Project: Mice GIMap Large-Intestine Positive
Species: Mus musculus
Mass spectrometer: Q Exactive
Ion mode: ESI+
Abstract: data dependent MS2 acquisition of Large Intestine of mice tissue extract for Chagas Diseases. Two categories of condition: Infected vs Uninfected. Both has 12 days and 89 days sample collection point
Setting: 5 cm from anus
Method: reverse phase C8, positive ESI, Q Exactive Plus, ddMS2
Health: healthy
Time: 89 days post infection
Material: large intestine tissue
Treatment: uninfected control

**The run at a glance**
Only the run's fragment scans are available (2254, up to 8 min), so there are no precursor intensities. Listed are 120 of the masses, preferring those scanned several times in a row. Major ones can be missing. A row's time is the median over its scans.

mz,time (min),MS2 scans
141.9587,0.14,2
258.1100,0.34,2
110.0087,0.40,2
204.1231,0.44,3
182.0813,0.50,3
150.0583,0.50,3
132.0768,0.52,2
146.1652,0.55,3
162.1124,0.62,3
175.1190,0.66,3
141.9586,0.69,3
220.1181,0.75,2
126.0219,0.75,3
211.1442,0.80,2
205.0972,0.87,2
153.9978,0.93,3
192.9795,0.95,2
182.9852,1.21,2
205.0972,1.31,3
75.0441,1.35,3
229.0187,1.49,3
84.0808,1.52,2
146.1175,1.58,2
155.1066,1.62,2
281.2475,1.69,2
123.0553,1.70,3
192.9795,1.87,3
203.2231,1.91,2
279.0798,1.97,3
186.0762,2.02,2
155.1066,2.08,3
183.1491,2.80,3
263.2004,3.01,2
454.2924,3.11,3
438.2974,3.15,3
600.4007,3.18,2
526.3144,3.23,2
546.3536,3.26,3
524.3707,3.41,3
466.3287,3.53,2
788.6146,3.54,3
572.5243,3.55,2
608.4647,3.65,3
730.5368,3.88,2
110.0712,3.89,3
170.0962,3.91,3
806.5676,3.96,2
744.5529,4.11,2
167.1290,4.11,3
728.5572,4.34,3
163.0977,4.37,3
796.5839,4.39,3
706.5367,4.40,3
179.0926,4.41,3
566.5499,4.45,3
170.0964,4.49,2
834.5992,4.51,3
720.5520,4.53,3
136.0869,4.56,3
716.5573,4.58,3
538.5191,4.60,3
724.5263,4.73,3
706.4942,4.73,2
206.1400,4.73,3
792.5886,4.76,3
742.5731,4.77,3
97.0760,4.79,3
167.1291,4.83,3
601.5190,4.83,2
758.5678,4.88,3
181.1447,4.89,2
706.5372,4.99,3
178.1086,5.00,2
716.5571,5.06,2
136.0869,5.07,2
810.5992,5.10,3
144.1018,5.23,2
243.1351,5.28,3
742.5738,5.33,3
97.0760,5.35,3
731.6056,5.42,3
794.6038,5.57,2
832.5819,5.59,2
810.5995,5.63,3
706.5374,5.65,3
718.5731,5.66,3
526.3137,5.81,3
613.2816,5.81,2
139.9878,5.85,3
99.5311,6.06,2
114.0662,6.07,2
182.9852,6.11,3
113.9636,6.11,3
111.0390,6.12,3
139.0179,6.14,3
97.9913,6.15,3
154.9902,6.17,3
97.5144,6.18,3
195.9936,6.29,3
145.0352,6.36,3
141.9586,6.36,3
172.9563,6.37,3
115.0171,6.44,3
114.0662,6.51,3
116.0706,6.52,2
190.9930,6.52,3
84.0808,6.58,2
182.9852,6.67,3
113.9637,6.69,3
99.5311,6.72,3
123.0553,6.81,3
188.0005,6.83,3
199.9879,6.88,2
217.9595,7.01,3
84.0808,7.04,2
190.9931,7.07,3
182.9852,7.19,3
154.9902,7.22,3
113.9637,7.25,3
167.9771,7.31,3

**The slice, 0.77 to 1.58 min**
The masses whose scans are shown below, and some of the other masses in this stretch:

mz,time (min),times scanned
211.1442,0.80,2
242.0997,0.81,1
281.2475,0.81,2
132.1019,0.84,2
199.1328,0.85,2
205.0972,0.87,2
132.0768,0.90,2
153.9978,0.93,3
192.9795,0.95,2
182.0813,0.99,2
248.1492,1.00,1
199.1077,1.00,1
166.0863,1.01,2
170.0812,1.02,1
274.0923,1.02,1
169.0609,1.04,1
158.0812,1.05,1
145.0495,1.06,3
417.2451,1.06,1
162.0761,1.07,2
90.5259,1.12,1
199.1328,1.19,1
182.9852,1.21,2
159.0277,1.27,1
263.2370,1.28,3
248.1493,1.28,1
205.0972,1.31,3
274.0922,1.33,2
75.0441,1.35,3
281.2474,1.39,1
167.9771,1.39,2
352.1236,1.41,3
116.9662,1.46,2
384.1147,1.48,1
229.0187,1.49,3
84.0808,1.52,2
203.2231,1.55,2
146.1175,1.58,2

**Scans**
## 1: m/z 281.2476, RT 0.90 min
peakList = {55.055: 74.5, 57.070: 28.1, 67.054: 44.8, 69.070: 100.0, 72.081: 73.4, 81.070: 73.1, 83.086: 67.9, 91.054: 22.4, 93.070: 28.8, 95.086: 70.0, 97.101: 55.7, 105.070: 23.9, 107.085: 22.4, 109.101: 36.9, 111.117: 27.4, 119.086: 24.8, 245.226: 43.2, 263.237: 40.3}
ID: Lipid FA 18:2 (C18H32O2, [M+H]+), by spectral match. The chain is known only by its carbons and double bonds. Belongs to fatty acid.
Peaks:
263.237 C18H31O+
245.226 C18H29+
119.086 C9H11+
111.117 C8H15+
109.101 C8H13+
107.085 C8H11+
105.070 C8H9+
97.101 C7H13+
95.086 C7H11+
93.070 C7H9+
91.054 C7H7+
83.086 C6H11+
81.070 C6H9+
69.070 C5H9+
67.054 C5H7+
57.070 C4H9+
55.055 C4H7+

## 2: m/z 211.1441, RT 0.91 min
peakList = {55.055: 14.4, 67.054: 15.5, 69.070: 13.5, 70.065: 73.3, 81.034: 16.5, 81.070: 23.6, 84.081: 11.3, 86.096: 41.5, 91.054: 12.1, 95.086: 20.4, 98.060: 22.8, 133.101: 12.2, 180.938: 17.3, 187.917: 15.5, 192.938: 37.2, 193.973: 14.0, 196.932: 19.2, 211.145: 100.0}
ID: C11H19N2O2+; most likely C11H18N2O2 as [M+H]+. No structure assigned. Confidence 0.91.
Ranked candidates for C11H18N2O2 [M+H]+:
Cyclo(proline-leucine), CC(C)CC1NC(=O)C2CCCN2C1=O (0.48)
something else (0.52)
Peaks:
211.145 precursor
133.101 C10H13+
98.060 C5H8NO+
95.086 C7H11+
91.054 C7H7+
86.096 C5H12N+
84.081 C5H10N+
81.070 C6H9+
81.034 C5H5O+
70.065 C4H8N+
69.070 C5H9+
67.054 C5H7+
55.055 C4H7+

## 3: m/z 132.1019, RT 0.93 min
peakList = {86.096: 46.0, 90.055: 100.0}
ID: C6H14NO2+; most likely C6H13NO2 as [M+H]+. No structure assigned. Confidence 0.98. Likely class: Carboxylic acids and derivatives.
Ranked candidates for C6H13NO2 [M+H]+:
2-(propan-2-ylamino)propanoic acid, CC(C)NC(C)C(=O)O (0.05)
Leucine, CC(C)CC(N)C(=O)O (0.05)
something else (0.90)
Peaks:
90.055 C3H8NO2+
86.096 C5H12N+

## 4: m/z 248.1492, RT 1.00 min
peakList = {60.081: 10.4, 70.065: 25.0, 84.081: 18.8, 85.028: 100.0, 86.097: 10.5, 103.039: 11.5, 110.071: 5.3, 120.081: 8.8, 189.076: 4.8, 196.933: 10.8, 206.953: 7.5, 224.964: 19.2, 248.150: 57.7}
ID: Lipid: CAR 4:0;O (C11H21NO5, [M+H]+). Only the carbons, unsaturation and extra oxygens of the chain are known.
Peaks:
248.150 precursor
189.076 C8H13O5+
120.081 C8H10N+
103.039 C4H7O3+
86.097 C5H12N+
85.028 C4H5O2+
84.081 C5H10N+
70.065 C4H8N+
60.081 C3H10N+

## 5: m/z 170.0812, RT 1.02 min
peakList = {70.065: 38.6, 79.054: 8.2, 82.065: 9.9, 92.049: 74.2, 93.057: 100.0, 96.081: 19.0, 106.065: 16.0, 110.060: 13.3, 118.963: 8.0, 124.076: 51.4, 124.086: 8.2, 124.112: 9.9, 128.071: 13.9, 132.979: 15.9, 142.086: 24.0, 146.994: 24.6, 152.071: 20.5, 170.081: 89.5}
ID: Composition C8H12NO3+; not identified further. Confidence 0.98.
Peaks:
170.081 precursor
152.071 C8H10NO2+
142.086 C7H12NO2+
128.071 C6H10NO2+
124.076 C7H10NO+
110.060 C6H8NO+
106.065 C7H8N+
96.081 C6H10N+
93.057 C6H7N+•
92.049 C6H6N+
82.065 C5H8N+
79.054 C6H7+
70.065 C4H8N+

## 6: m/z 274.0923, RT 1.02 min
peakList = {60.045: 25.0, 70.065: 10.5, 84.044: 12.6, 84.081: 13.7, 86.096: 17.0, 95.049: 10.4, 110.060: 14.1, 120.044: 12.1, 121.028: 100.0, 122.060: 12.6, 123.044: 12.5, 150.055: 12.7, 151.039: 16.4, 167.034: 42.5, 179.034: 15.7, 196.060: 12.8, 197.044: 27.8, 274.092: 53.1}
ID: Composition C11H16NO7+; not identified further. Confidence 1.00. Likely class: Organooxygen compounds.
Peaks:
274.092 precursor
197.044 C9H9O5+
196.060 C9H10NO4+
179.034 C9H7O4+
167.034 C8H7O4+
151.039 C8H7O3+
150.055 C8H8NO2+
123.044 C7H7O2+
122.060 C7H8NO+
121.028 C7H5O2+
120.044 C7H6NO+
110.060 C6H8NO+
95.049 C6H7O+
86.096 C5H12N+
84.081 C5H10N+
84.044 C4H6NO+
70.065 C4H8N+
60.045 C2H6NO+

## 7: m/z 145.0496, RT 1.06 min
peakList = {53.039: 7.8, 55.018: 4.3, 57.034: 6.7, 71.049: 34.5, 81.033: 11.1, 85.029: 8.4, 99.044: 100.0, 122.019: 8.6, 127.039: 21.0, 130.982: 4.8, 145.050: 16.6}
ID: Composition C6H9O4+; not identified further. Confidence 1.00.
Peaks:
145.050 precursor
127.039 C6H7O3+
99.044 C5H7O2+
85.029 C4H5O2+
81.033 C5H5O+
71.049 C4H7O+
57.034 C3H5O+
55.018 C3H3O+
53.039 C4H5+

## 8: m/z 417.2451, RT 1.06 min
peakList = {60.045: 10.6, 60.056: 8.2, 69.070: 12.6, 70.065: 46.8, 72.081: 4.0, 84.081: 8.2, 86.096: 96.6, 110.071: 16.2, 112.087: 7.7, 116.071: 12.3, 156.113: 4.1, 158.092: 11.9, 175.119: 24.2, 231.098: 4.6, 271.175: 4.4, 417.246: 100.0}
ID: C17H33N6O6+; most likely C17H32N6O6 as [M+H]+. No structure assigned. Confidence 0.99. Likely class: Polypeptides.
Peaks:
417.246 precursor
271.175 C12H23N4O3+
231.098 C9H15N2O5+
175.119 C6H15N4O2+
158.092 C6H12N3O2+
156.113 C7H14N3O+
116.071 C5H10NO2+
112.087 C5H10N3+
110.071 C5H8N3+
86.096 C5H12N+
84.081 C5H10N+
72.081 C4H10N+
70.065 C4H8N+
69.070 C5H9+
60.045 C2H6NO+

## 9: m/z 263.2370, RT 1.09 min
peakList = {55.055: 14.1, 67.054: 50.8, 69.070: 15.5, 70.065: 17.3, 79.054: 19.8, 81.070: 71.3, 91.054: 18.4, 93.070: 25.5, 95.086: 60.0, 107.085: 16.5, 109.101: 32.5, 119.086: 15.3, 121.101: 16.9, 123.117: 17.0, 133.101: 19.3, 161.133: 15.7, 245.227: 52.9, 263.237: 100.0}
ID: Lipid FA 18:2 (C18H32O2, [M+H-H2O]+), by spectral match. Class: fatty acid.
Peaks:
263.237 precursor
161.133 C12H17+
133.101 C10H13+
123.117 C9H15+
121.101 C9H13+
119.086 C9H11+
109.101 C8H13+
107.085 C8H11+
95.086 C7H11+
93.070 C7H9+
91.054 C7H7+
81.070 C6H9+
79.054 C6H7+
69.070 C5H9+
67.054 C5H7+
55.055 C4H7+

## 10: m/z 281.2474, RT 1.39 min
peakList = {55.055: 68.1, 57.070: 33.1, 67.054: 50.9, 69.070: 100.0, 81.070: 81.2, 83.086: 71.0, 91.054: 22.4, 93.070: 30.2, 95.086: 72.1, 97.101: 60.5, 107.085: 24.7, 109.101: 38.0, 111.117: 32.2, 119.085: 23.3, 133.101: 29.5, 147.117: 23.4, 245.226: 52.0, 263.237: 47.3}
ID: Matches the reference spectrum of FA 18:2: C18H32O2, ion [M+H]+. Class: fatty acid.
Peaks:
263.237 C18H31O+
245.226 C18H29+
147.117 C11H15+
133.101 C10H13+
119.085 C9H11+
111.117 C8H15+
109.101 C8H13+
107.085 C8H11+
97.101 C7H13+
95.086 C7H11+
93.070 C7H9+
91.054 C7H7+
83.086 C6H11+
81.070 C6H9+
69.070 C5H9+
67.054 C5H7+
57.070 C4H9+
55.055 C4H7+

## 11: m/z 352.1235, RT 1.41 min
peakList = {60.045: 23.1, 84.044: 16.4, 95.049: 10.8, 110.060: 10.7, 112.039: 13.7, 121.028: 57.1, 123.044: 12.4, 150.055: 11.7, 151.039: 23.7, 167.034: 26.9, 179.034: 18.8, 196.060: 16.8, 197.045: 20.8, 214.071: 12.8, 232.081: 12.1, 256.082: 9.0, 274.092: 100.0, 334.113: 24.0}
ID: Level 3: related to the [M+H]+ ion of Aceneuramic acid, CC(=O)NC(C(O)CC(=O)C(=O)O)C(O)C(O)C(O)CO, with +C2H2O (+42.0106 Da). Likely C13H21NO10, observed as [M+H]+. Probably an acetyl group added; the site is not known. Treat the relationship as a lead only.
Peaks:
334.113 C13H20NO9+
274.092 C11H16NO7+
256.082 C11H14NO6+
232.081 C9H14NO6+
214.071 C9H12NO5+
179.034 C9H7O4+
167.034 C8H7O4+
151.039 C8H7O3+
150.055 C8H8NO2+
123.044 C7H7O2+
121.028 C7H5O2+
112.039 C5H6NO2+
110.060 C6H8NO+
95.049 C6H7O+
84.044 C4H6NO+
60.045 C2H6NO+

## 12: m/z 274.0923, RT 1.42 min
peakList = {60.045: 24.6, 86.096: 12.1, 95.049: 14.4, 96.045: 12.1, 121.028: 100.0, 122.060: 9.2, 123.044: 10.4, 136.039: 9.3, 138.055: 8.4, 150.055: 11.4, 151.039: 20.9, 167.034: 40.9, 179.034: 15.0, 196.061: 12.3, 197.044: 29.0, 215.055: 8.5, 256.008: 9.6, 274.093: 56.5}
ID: Composition C11H16NO7+; not identified further. Confidence 1.00. Likely class: Organooxygen compounds.
Peaks:
274.093 precursor
215.055 C9H11O6+
197.044 C9H9O5+
196.061 C9H10NO4+
179.034 C9H7O4+
167.034 C8H7O4+
151.039 C8H7O3+
150.055 C8H8NO2+
138.055 C7H8NO2+
136.039 C7H6NO2+
123.044 C7H7O2+
122.060 C7H8NO+
121.028 C7H5O2+
96.045 C5H6NO+
95.049 C6H7O+
86.096 C5H12N+
60.045 C2H6NO+

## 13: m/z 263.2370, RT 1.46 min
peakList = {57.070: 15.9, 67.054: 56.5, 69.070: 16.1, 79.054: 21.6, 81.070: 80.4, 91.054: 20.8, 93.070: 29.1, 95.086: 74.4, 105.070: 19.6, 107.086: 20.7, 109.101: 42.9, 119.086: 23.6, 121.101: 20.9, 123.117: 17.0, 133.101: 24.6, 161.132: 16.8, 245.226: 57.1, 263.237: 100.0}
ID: [M+H-H2O]+ of FA 18:2, C18H32O2; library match, given at the level the spectrum supports.
Peaks:
263.237 precursor
161.132 C12H17+
133.101 C10H13+
123.117 C9H15+
121.101 C9H13+
119.086 C9H11+
109.101 C8H13+
107.086 C8H11+
105.070 C8H9+
95.086 C7H11+
93.070 C7H9+
91.054 C7H7+
81.070 C6H9+
79.054 C6H7+
69.070 C5H9+
67.054 C5H7+
57.070 C4H9+

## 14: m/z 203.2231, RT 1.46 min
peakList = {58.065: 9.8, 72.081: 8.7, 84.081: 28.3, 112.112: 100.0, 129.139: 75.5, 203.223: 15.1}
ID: [M+H]+, C10H26N4, NCCCNCCCCNCCCN, Spermine [level 2]. Belongs to Organonitrogen compounds.
Peaks:
203.223 precursor
129.139 C7H17N2+ from *CCCCNCCCN
84.081 C5H10N+
72.081 C4H10N+
58.065 C3H8N+

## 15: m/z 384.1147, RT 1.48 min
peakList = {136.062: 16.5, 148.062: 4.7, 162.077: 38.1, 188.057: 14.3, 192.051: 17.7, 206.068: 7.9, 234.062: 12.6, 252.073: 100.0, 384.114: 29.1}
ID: S-N6-succinyladenosine, C14H17N5O8, [M+H]+, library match (level 2). SMILES O=C(O)CC(Nc1ncnc2c1ncn2C1OC(CO)C(O)C1O)C(=O)O.
Peaks:
384.114 precursor
252.073 C9H10N5O4+ from *n1cnc2c(NC(CC(=O)O)C(=O)O)ncnc21
234.062 C9H8N5O3+
192.051 C7H6N5O2+
188.057 C8H6N5O+
162.077 C7H8N5+
148.062 C6H6N5+
136.062 C5H6N5+ protonated adenine

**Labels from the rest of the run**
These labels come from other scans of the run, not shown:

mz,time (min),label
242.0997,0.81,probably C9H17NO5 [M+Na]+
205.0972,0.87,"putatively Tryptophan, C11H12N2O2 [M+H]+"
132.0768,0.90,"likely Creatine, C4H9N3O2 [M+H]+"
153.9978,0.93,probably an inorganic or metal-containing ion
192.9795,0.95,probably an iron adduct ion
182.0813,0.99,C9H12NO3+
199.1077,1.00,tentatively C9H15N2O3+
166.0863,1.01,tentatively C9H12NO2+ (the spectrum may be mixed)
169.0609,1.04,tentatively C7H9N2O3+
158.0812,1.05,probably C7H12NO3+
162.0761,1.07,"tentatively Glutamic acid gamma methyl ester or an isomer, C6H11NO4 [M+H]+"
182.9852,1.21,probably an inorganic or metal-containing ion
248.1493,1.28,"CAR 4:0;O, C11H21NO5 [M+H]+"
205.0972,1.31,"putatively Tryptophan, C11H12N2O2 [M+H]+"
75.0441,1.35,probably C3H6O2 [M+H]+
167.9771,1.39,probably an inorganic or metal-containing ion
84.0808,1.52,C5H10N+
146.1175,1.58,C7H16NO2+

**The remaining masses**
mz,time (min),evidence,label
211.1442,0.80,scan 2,probably C11H18N2O2 [M+H]+
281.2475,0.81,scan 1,"putatively FA 18:2, C18H32O2 [M+H]+"
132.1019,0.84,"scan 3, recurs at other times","probably C6H13NO2 [M+H]+ (perhaps background, or a peak's tail)"
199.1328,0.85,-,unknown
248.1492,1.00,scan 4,"CAR 4:0;O, C11H21NO5 [M+H]+"
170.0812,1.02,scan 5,C8H12NO3+
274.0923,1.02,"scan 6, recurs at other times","C11H16NO7+ (perhaps background, or a peak's tail)"
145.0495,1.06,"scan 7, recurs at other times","C6H9O4+ (perhaps background, or a peak's tail)"
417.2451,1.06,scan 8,probably C17H32N6O6 [M+H]+
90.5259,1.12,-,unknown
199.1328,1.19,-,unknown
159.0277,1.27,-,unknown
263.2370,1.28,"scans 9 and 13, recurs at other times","putatively FA 18:2, C18H32O2 [M+H-H2O]+ (perhaps background, or a peak's tail)"
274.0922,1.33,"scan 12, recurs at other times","C11H16NO7+ (perhaps background, or a peak's tail)"
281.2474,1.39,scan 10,"putatively FA 18:2, C18H32O2 [M+H]+"
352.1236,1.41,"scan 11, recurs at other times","probably C13H21NO10 [M+H]+ (perhaps background, or a peak's tail)"
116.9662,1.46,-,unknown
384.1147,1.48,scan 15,"putatively S-N6-succinyladenosine, C14H17N5O8 [M+H]+"
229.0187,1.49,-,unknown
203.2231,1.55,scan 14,"putatively Spermine, C10H26N4 [M+H]+"